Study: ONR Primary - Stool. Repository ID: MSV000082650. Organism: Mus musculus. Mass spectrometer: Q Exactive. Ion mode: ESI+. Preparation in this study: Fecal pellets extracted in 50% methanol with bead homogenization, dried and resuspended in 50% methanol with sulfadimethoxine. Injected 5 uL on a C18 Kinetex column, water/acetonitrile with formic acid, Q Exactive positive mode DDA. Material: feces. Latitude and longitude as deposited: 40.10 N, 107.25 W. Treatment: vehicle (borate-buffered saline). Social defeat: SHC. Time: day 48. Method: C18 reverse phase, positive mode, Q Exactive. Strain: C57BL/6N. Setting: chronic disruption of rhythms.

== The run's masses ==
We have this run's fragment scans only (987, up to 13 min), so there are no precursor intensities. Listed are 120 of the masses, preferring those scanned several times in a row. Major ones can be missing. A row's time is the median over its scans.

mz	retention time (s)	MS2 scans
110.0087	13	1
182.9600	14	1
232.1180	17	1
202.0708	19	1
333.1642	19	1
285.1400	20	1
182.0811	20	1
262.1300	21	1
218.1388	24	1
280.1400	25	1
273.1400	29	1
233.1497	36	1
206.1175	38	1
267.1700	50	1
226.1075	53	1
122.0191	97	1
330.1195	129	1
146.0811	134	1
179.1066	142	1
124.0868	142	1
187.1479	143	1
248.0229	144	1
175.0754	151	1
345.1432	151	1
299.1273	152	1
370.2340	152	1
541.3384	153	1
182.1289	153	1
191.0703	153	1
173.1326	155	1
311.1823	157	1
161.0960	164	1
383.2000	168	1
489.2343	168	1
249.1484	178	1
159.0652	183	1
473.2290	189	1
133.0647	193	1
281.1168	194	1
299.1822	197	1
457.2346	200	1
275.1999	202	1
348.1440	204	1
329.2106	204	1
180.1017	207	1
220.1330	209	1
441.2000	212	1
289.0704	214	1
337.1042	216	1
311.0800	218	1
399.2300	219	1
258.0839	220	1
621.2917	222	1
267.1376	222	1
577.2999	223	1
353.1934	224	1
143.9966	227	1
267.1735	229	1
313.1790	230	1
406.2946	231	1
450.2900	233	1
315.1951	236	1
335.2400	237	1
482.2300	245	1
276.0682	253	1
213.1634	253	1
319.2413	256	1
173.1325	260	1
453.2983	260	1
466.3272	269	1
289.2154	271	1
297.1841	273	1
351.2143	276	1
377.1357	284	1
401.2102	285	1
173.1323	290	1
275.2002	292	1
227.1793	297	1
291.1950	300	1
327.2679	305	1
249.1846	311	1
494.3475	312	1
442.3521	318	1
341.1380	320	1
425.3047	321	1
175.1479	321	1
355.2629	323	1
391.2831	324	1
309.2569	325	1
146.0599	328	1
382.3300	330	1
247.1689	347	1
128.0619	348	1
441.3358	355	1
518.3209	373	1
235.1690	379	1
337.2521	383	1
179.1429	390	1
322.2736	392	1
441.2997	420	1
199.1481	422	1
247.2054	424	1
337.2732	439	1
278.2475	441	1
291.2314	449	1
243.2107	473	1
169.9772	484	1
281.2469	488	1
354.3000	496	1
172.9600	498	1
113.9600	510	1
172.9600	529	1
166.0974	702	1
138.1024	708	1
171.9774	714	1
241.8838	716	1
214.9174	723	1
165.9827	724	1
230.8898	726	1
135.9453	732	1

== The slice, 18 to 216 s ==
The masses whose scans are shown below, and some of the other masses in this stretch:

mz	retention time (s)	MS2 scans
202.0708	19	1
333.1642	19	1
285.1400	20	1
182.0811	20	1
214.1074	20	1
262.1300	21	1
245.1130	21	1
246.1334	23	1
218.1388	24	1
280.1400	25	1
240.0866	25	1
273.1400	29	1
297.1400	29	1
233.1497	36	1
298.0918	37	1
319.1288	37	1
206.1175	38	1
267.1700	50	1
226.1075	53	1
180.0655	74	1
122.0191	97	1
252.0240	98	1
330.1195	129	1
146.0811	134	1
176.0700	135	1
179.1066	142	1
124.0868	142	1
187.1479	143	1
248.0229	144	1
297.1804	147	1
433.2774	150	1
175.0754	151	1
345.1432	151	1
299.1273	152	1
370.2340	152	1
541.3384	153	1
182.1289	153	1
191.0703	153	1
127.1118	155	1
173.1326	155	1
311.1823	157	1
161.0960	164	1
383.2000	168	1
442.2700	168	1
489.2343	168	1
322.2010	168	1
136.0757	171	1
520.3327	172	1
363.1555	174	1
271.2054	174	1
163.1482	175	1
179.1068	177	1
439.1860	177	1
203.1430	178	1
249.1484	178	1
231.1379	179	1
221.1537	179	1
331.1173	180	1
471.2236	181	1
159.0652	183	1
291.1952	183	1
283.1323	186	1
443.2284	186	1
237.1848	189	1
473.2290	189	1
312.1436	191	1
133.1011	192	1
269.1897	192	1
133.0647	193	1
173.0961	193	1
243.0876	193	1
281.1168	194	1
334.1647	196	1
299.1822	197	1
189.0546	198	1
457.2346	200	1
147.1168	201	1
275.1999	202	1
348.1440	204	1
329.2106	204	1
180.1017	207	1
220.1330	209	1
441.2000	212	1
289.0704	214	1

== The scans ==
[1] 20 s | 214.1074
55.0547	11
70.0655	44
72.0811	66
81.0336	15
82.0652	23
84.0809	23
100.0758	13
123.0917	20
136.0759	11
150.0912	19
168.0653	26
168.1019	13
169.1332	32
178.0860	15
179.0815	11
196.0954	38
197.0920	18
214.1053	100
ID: Mass differences fit 2 H2O to 178.0860, C2H6O to 168.0653, CH2O2 + H2O to 150.0912, C5H8O4 to 82.0652. Small ions: 168.0653 C8H10NO3+, 150.0912 C9H12NO+, 136.0759 C8H10NO+, 123.0917 C7H11N2+, 100.0758 C5H10NO+, 84.0809 C5H10N+, 82.0652 C5H8N+, 81.0336 C5H5O+, 72.0811 C4H10N+, 70.0655 C4H8N+, 55.0547 C4H7+. Often a marker: 136.0759 (tyrosine immonium), 84.0809 (lysine or pipecolate immonium), 70.0655 (proline immonium); isomers are possible. No confident formula. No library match.

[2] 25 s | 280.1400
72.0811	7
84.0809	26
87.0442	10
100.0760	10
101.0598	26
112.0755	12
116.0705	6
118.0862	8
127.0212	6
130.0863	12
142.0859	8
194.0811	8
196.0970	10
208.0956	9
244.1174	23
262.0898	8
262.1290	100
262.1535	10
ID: Ion formula probably C11H22NO7+. A better scan would help confirm this. (p = 0.60).
Chance of each structure for C11H21NO7 [M+H]+:
0.06 N-(1-Deoxy-1-fructosyl)valine, CC(C)C(NCC1(O)OC(CO)C(O)C1O)C(=O)O
0.05 CC(C)C(NCC(=O)C(O)C(O)C(O)CO)C(=O)O
0.04 N-(1-deoxy-fructopyranos-1-yl)-valine betaine, CC(C)C(NCC1(O)OCC(O)C(O)C1O)C(=O)O
0.85 other
Fragment ions:
262.1290 = C11H20NO6+ loss of H2O
244.1174 = C11H18NO5+ loss of 2 H2O
196.0970 = C10H14NO3+
194.0811 = C10H12NO3+
142.0859 = C7H12NO2+
130.0863 = C6H12NO2+
118.0862 = C5H12NO2+
116.0705 = C5H10NO2+
112.0755 = C6H10NO+
101.0598 = C5H9O2+
100.0760 = C5H10NO+
87.0442 = C4H7O2+
84.0809 = C5H10N+
72.0811 = C4H10N+

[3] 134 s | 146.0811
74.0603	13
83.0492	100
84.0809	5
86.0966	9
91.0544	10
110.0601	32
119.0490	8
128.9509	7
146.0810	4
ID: Likely formula C6H11NO3 ([M+H]+, ion C6H12NO3+). (p = 0.70).
Fragment ions:
146.0810 = C6H12NO3+ (precursor)
110.0601 = C6H8NO+ loss of 2 H2O
84.0809 = C5H10N+ loss of CH2O3
83.0492 = C5H7O+ loss of CH5NO2
74.0603 = C3H8NO+ loss of C3H4O2

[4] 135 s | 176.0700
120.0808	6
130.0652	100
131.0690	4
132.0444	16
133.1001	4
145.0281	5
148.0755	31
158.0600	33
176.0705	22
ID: Likely formula C10H9NO2 ([M+H]+, ion C10H10NO2+). (p = 0.93).
Fragment ions:
176.0705 = C10H10NO2+ (precursor)
158.0600 = C10H8NO+ loss of H2O
148.0755 = C9H10NO+ loss of CO
145.0281 = C9H5O2+ loss of CH5N
132.0444 = C8H6NO+ loss of C2H4O
130.0652 = C9H8N+ loss of CH2O2
120.0808 = C8H10N+ loss of C2O2

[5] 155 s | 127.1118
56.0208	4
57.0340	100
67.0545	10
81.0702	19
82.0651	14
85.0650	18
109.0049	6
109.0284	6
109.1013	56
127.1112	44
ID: Likely formula C8H14O ([M+H]+, ion C8H15O+). (p = 0.85). Likely class: Organooxygen compounds.
Chance of each structure for C8H14O [M+H]+:
0.48 octenal, CCCCCC=CC=O
0.07 oct-6-en-3-one, CC=CCCC(=O)CC
0.03 5-methylhept-2-enal, CCC(C)CC=CC=O
0.42 other
Fragment ions:
127.1112 = C8H15O+ (precursor)
109.1013 = C8H13+ loss of H2O
85.0650 = C5H9O+ loss of C3H6
81.0702 = C6H9+ loss of C2H6O
67.0545 = C5H7+ loss of C3H8O
57.0340 = C3H5O+ loss of C5H10

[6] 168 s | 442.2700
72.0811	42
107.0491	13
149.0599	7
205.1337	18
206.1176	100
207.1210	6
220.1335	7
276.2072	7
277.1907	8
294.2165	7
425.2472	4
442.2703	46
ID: Likely formula C25H35N3O4 ([M+H]+, ion C25H36N3O4+). (p = 0.97). Likely class: Phenols.
Chance of each structure for C25H35N3O4 [M+H]+:
0.17 NCCCCN(CCCNC(=O)CCc1ccc(O)cc1)C(=O)CCc1ccc(O)cc1 (in silico)
0.03 O=C(CCc1ccc(O)cc1)NCCCCNCCCNC(=O)CCc1ccc(O)cc1 (in silico)
0.80 other
Fragment ions:
442.2703 = C25H36N3O4+ (precursor)
277.1907 = C16H25N2O2+
276.2072 = C16H26N3O+
220.1335 = C13H18NO2+
206.1176 = C12H16NO2+
205.1337 = C12H17N2O+
149.0599 = C9H9O2+
107.0491 = C7H7O+
72.0811 = C4H10N+

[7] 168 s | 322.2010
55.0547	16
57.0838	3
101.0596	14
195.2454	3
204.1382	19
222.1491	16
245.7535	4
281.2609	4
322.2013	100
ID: Ion formula C18H28NO4+; adduct and structure open. (p = 1.00).
Fragment ions:
322.2013 = C18H28NO4+ (precursor)
222.1491 = C13H20NO2+
204.1382 = C13H18NO+
101.0596 = C5H9O2+
55.0547 = C4H7+

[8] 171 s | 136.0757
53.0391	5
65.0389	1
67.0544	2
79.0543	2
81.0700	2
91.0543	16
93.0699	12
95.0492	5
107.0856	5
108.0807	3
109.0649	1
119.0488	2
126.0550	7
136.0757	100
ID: Ion formula C8H10NO+; adduct and structure open. (p = 1.00).
Fragment ions:
136.0757 = C8H10NO+ (precursor)
119.0488 = C8H7O+ loss of NH3
109.0649 = C7H9O+ loss of HCN
108.0807 = C7H10N+ loss of CO
95.0492 = C6H7O+ loss of C2H3N
93.0699 = C7H9+ loss of HNCO
91.0543 = C7H7+ loss of CH3NO
81.0700 = C6H9+ loss of C2HNO
79.0543 = C6H7+ loss of C2H3NO
67.0544 = C5H7+ loss of C3H3NO
65.0389 = C5H5+ loss of C3H5NO
53.0391 = C4H5+ loss of C4H5NO

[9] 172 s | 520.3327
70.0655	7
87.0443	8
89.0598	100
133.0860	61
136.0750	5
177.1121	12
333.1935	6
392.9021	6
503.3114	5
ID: Ion formula C22H50NO12+; adduct and structure open. (p = 0.98). Likely class: Organooxygen compounds.
Fragment ions:
177.1121 = C8H17O4+
133.0860 = C6H13O3+
89.0598 = C4H9O2+
87.0443 = C4H7O2+

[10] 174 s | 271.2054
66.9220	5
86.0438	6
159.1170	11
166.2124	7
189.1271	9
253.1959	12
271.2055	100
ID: Ion formula C19H27O+; adduct and structure open. (p = 0.96).
Chance of each structure:
0.16 CC(=O)C=CC=CC1=C(C)C=CC2CC(C)CC(C)C12 as [M+H]+
0.13 C=CC1(C)CCC2C(=CCC3C(=C)C(=O)CCC32C)C1 as [M+H]+
0.09 Dehydroepiandrosterone, CC12CCC3C(CC=C4CC(O)CCC43C)C1CCC2=O as [M+H-H2O]+
0.07 Androsta-3,5-dien-17-one, CC12CCC3C(CC=C4C=CCCC43C)C1CCC2=O as [M+H]+
0.55 other
Fragment ions:
271.2055 = C19H27O+ (precursor)
253.1959 = C19H25+ loss of H2O
189.1271 = C13H17O+ loss of C6H10
159.1170 = C12H15+

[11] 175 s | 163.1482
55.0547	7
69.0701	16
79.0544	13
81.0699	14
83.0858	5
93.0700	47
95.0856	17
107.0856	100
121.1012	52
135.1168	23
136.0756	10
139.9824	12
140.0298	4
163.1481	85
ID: Ion formula C12H19+; adduct and structure open. (p = 1.00).
Fragment ions:
163.1481 = C12H19+ (precursor)
135.1168 = C10H15+ loss of C2H4
121.1012 = C9H13+ loss of C3H6
107.0856 = C8H11+ loss of C4H8
95.0856 = C7H11+ loss of C5H8
93.0700 = C7H9+ loss of C5H10
83.0858 = C6H11+ loss of C6H8
81.0699 = C6H9+ loss of C6H10
79.0544 = C6H7+ loss of C6H12
69.0701 = C5H9+ loss of C7H10
55.0547 = C4H7+

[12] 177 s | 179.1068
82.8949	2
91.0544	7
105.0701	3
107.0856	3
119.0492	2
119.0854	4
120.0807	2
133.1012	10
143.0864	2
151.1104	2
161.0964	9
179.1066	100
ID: C11H15O2+ fits the precursor's mass; [M+H]+ of C11H14O2. Structure not assigned.
Fragment ions:
179.1066 = C11H15O2+ (precursor)
161.0964 = C11H13O+ loss of H2O
143.0864 = C11H11+ loss of 2 H2O
133.1012 = C10H13+ loss of CH2O2
119.0854 = C9H11+ loss of C2H4O2
119.0492 = C8H7O+ loss of C3H8O
107.0856 = C8H11+ loss of C3H4O2
105.0701 = C8H9+ loss of C3H6O2
91.0544 = C7H7+ loss of C4H8O2

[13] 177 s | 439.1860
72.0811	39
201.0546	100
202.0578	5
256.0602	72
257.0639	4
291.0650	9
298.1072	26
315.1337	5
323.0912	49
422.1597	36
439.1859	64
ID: Ion formula probably C24H27N2O6+. (p = 0.88).
Fragment ions:
439.1859 = C24H27N2O6+ (precursor)
422.1597 = C24H24NO6+ loss of NH3
323.0912 = C19H15O5+
315.1337 = C17H19N2O4+
298.1072 = C17H16NO4+
291.0650 = C18H11O4+
256.0602 = C14H10NO4+
201.0546 = C12H9O3+
72.0811 = C4H10N+

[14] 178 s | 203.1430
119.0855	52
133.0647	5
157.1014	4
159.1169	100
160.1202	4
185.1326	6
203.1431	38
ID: Ion formula C14H19O+; adduct and structure open. Possibly formed in the source. (p = 0.99).
Fragment ions:
203.1431 = C14H19O+ (precursor)
185.1326 = C14H17+ loss of H2O
159.1169 = C12H15+ loss of C2H4O
157.1014 = C12H13+ loss of C2H6O
133.0647 = C9H9O+ loss of C5H10
119.0855 = C9H11+ loss of C5H8O

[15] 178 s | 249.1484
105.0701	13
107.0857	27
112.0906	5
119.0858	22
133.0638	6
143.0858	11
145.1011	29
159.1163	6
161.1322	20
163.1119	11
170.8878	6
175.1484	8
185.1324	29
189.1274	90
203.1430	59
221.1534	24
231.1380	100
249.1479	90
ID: Ion formula C15H21O3+; adduct and structure open. (p = 1.00).
Fragment ions:
249.1479 = C15H21O3+ (precursor)
231.1380 = C15H19O2+ loss of H2O
221.1534 = C14H21O2+ loss of CO
203.1430 = C14H19O+ loss of CH2O2
189.1274 = C13H17O+ loss of C2H4O2
185.1324 = C14H17+ loss of CH2O2 + H2O
175.1484 = C13H19+ loss of C2H2O3
163.1119 = C11H15O+ loss of C4H6O2
161.1322 = C12H17+ loss of C3H4O3
159.1163 = C12H15+ loss of C3H6O3
145.1011 = C11H13+
143.0858 = C11H11+
119.0858 = C9H11+
107.0857 = C8H11+
105.0701 = C8H9+

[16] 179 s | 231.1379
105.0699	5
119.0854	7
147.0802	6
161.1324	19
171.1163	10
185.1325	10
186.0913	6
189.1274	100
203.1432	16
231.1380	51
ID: Ion formula C15H19O2+; adduct and structure open. (p = 1.00).
Fragment ions:
231.1380 = C15H19O2+ (precursor)
203.1432 = C14H19O+ loss of CO
189.1274 = C13H17O+ loss of C2H2O
185.1325 = C14H17+ loss of CH2O2
171.1163 = C13H15+ loss of C2H4O2
161.1324 = C12H17+ loss of C3H2O2
147.0802 = C10H11O+ loss of C5H8O
119.0854 = C9H11+
105.0699 = C8H9+

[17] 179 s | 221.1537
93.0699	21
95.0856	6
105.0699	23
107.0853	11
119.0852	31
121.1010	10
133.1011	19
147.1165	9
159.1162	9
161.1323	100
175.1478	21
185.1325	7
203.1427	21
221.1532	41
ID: Ion formula C14H21O2+; adduct and structure open. (p = 1.00).
Fragment ions:
221.1532 = C14H21O2+ (precursor)
203.1427 = C14H19O+ loss of H2O
185.1325 = C14H17+ loss of 2 H2O
175.1478 = C13H19+ loss of CH2O2
161.1323 = C12H17+ loss of C2H4O2
159.1162 = C12H15+ loss of C2H6O2
147.1165 = C11H15+ loss of C3H6O2
133.1011 = C10H13+ loss of C4H8O2
121.1010 = C9H13+
119.0852 = C9H11+
107.0853 = C8H11+
105.0699 = C8H9+
95.0856 = C7H11+
93.0699 = C7H9+

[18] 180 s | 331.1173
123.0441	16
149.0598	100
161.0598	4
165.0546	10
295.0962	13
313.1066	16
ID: Likely formula C18H18O6 ([M+H]+, ion C18H19O6+). (p = 0.99). Likely class: Furanoid lignans.
Chance of each structure for C18H18O6 [M+H]+:
0.13 3,4-bis[(3,4-dihydroxyphenyl)methyl]oxolan-2-one, O=C1OCC(Cc2ccc(O)c(O)c2)C1Cc1ccc(O)c(O)c1
0.06 O=C1OCC(Cc2cc(O)cc(O)c2)C1Cc1cc(O)cc(O)c1 (in silico)
0.81 other
Fragment ions:
313.1066 = C18H17O5+ loss of H2O
295.0962 = C18H15O4+ loss of 2 H2O
165.0546 = C9H9O3+
161.0598 = C10H9O2+
149.0598 = C9H9O2+
123.0441 = C7H7O2+

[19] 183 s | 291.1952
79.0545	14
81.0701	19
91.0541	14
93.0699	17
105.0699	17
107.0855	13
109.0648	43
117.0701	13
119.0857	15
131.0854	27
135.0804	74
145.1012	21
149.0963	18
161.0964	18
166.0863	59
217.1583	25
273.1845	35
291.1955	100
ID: Ion formula C18H27O3+; adduct and structure open. (p = 1.00).
Fragment ions:
291.1955 = C18H27O3+ (precursor)
273.1845 = C18H25O2+ loss of H2O
217.1583 = C15H21O+ loss of C3H6O2
161.0964 = C11H13O+
149.0963 = C10H13O+
145.1012 = C11H13+
135.0804 = C9H11O+
131.0854 = C10H11+
119.0857 = C9H11+
117.0701 = C9H9+
109.0648 = C7H9O+
107.0855 = C8H11+
105.0699 = C8H9+
93.0699 = C7H9+
91.0541 = C7H7+
81.0701 = C6H9+
79.0545 = C6H7+

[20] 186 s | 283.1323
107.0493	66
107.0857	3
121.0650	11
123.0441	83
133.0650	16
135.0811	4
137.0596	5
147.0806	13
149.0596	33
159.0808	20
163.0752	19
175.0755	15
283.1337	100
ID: Ion formula C18H19O3+; adduct and structure open. (p = 0.99).
Fragment ions:
283.1337 = C18H19O3+ (precursor)
175.0755 = C11H11O2+
163.0752 = C10H11O2+
159.0808 = C11H11O+
149.0596 = C9H9O2+
147.0806 = C10H11O+
137.0596 = C8H9O2+
135.0811 = C9H11O+
133.0650 = C9H9O+
123.0441 = C7H7O2+
121.0650 = C8H9O+
107.0857 = C8H11+
107.0493 = C7H7O+

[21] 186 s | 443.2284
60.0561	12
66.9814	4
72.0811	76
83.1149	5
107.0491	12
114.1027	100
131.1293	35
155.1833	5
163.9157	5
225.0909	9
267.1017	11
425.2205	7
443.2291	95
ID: Likely formula C23H30N4O5 ([M+H]+, ion C23H31N4O5+). (p = 0.96).
Fragment ions:
443.2291 = C23H31N4O5+ (precursor)
267.1017 = C17H15O3+
225.0909 = C15H13O2+
131.1293 = C5H15N4+
114.1027 = C5H12N3+
107.0491 = C7H7O+
72.0811 = C4H10N+

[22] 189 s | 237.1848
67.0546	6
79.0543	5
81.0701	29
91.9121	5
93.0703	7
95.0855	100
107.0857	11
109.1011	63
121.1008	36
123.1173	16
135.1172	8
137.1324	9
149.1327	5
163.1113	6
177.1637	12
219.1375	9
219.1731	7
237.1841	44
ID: Ion formula C15H25O2+; adduct and structure open. (p = 1.00).
Fragment ions:
237.1841 = C15H25O2+ (precursor)
177.1637 = C13H21+ loss of C2H4O2
163.1113 = C11H15O+ loss of C4H10O
149.1327 = C11H17+ loss of C4H8O2
137.1324 = C10H17+
135.1172 = C10H15+
123.1173 = C9H15+
121.1008 = C9H13+
109.1011 = C8H13+
107.0857 = C8H11+
95.0855 = C7H11+
93.0703 = C7H9+
81.0701 = C6H9+
79.0543 = C6H7+
67.0546 = C5H7+

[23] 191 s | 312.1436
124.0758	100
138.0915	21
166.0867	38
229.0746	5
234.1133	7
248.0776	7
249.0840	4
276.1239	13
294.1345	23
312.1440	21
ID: Ion formula C15H22NO6+; adduct and structure open. (p = 0.99).
Fragment ions:
312.1440 = C15H22NO6+ (precursor)
294.1345 = C15H20NO5+ loss of H2O
276.1239 = C15H18NO4+ loss of 2 H2O
234.1133 = C13H16NO3+ loss of C2H6O3
166.0867 = C9H12NO2+
138.0915 = C8H12NO+
124.0758 = C7H10NO+

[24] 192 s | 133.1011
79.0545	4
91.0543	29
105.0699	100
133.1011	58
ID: Ion formula C10H13+; adduct and structure open. (p = 1.00).
Fragment ions:
133.1011 = C10H13+ (precursor)
105.0699 = C8H9+ loss of C2H4
91.0543 = C7H7+ loss of C3H6
79.0545 = C6H7+ loss of C4H6

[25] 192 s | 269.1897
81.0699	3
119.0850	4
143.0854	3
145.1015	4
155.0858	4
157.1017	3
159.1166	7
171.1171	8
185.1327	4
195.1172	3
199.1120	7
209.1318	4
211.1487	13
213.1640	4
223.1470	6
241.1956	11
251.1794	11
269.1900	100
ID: Ion formula C19H25O+; adduct and structure open. (p = 1.00).
Fragment ions:
269.1900 = C19H25O+ (precursor)
251.1794 = C19H23+ loss of H2O
241.1956 = C18H25+ loss of CO
213.1640 = C16H21+ loss of C3H4O
211.1487 = C16H19+ loss of C3H6O
209.1318 = C16H17+ loss of C3H8O
199.1120 = C14H15O+ loss of C5H10
195.1172 = C15H15+ loss of C4H10O
185.1327 = C14H17+ loss of C5H8O
171.1171 = C13H15+ loss of C6H10O
159.1166 = C12H15+
157.1017 = C12H13+
155.0858 = C12H11+
145.1015 = C11H13+
143.0854 = C11H11+
119.0850 = C9H11+
81.0699 = C6H9+

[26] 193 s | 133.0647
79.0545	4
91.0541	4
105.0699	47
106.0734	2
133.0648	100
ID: Ion formula C9H9O+; adduct and structure open. (p = 1.00).
Fragment ions:
133.0648 = C9H9O+ (precursor)
105.0699 = C8H9+ loss of CO
91.0541 = C7H7+ loss of C2H2O
79.0545 = C6H7+ loss of C3H2O

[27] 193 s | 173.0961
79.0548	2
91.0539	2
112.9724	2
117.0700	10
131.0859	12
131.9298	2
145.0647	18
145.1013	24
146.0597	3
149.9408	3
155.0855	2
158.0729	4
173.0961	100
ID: Ion formula C12H13O+; adduct and structure open. (p = 1.00).
Fragment ions:
173.0961 = C12H13O+ (precursor)
158.0729 = C11H10O+•
155.0855 = C12H11+ loss of H2O
145.1013 = C11H13+ loss of CO
145.0647 = C10H9O+ loss of C2H4
131.0859 = C10H11+ loss of C2H2O
117.0700 = C9H9+ loss of C3H4O
91.0539 = C7H7+ loss of C5H6O
79.0548 = C6H7+ loss of C6H6O

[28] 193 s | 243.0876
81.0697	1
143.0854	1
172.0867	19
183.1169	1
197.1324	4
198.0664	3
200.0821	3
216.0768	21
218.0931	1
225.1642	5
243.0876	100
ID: lumichrome, Cc1cc2nc3[nH]c(=O)[nH]c(=O)c3nc2cc1C; C12H10N4O2, [M+H]+. No standard was run. (p = 0.93). Likely class: Pteridines and derivatives.
Chance of each structure for C12H10N4O2 [M+H]+:
0.93 lumichrome, Cc1cc2nc3[nH]c(=O)[nH]c(=O)c3nc2cc1C
0.07 other
Fragment ions:
243.0876 = C12H11N4O2+ (precursor)
216.0768 = C11H10N3O2+ loss of HCN
200.0821 = C11H10N3O+ loss of HNCO
198.0664 = C11H8N3O+ loss of CH3NO
172.0867 = C10H10N3+ loss of C2HNO2

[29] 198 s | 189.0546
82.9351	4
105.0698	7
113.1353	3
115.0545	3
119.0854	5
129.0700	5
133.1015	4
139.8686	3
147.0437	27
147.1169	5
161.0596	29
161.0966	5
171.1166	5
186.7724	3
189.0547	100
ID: Ion formula C11H9O3+; adduct and structure open. (p = 0.98).
Fragment ions:
189.0547 = C11H9O3+ (precursor)
161.0596 = C10H9O2+ loss of CO
147.0437 = C9H7O2+ loss of C2H2O
115.0545 = C9H7+ loss of C2H2O3
105.0698 = C8H9+ loss of C3O3

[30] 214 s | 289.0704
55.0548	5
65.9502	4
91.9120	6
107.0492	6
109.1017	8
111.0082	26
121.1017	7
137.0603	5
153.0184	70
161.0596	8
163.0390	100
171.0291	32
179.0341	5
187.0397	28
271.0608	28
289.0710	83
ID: [M+H]+ of C15H12O6. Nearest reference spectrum Eriodictyol, O=C1CC(c2ccc(O)c(O)c2)Oc2cc(O)cc(O)c21; the fit is partial, so an isomer is as likely. Alternative with the same formula: O=C1c2cc(O)cc(O)c2OCC1c1ccc(O)c(O)c1. Class: Phenylpropanoids and polyketides / Flavonoids.
Fragment ions:
289.0710 = C15H13O6+ (precursor)
271.0608 = C15H11O5+ loss of H2O
187.0397 = C11H7O3+
179.0341 = C9H7O4+
163.0390 = C9H7O3+
161.0596 = C10H9O2+
153.0184 = C7H5O4+
111.0082 = C5H3O3+

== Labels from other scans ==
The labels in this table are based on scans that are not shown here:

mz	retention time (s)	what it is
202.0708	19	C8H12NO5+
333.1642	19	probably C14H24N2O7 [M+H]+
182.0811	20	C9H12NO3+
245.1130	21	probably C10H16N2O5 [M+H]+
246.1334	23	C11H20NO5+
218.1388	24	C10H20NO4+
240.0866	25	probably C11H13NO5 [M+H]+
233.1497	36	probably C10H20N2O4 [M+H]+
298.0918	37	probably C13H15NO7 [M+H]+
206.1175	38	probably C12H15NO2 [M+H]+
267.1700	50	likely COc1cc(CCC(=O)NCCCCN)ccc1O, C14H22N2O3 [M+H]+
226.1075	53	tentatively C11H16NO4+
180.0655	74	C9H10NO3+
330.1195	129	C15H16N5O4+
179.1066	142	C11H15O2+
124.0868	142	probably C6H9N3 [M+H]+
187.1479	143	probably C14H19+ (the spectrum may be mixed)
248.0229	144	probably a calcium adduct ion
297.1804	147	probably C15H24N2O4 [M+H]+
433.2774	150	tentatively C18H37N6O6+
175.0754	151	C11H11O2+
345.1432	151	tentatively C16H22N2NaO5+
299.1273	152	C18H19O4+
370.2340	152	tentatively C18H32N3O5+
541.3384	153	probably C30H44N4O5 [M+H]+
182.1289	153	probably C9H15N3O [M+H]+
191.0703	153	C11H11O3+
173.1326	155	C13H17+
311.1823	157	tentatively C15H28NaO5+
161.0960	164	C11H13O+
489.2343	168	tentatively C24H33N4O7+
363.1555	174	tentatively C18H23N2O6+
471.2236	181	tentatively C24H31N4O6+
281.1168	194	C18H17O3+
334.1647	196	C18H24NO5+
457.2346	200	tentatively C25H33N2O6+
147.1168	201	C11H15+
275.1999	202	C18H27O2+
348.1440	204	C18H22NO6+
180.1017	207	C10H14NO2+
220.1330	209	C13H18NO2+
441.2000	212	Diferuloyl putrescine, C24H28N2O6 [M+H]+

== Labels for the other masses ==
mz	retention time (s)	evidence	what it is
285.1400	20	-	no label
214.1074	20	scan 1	no label
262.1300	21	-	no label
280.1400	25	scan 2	tentatively C11H22NO7+
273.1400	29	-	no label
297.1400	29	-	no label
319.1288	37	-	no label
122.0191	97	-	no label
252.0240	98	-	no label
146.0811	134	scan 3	probably C6H11NO3 [M+H]+
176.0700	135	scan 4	probably C10H9NO2 [M+H]+
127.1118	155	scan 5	probably C8H14O [M+H]+
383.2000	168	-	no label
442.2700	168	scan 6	probably C25H35N3O4 [M+H]+
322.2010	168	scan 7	C18H28NO4+
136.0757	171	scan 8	C8H10NO+
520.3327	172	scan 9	C22H50NO12+
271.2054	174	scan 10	C19H27O+
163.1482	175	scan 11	C12H19+
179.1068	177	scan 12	probably C11H14O2 [M+H]+
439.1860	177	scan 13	tentatively C24H27N2O6+
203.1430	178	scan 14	C14H19O+
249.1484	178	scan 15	C15H21O3+
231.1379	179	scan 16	C15H19O2+
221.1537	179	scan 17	C14H21O2+
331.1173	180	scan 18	probably C18H18O6 [M+H]+
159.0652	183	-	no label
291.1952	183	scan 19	C18H27O3+
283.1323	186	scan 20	C18H19O3+
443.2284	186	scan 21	probably C23H30N4O5 [M+H]+
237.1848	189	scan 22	C15H25O2+
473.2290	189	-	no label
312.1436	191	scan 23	C15H22NO6+
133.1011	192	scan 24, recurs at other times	C10H13+ (perhaps background, or a peak's tail)
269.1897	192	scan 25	C19H25O+
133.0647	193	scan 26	C9H9O+
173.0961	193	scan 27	C12H13O+
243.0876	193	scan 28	lumichrome, C12H10N4O2 [M+H]+
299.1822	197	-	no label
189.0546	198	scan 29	C11H9O3+
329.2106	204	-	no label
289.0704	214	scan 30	tentatively Eriodictyol or an isomer, C15H12O6 [M+H]+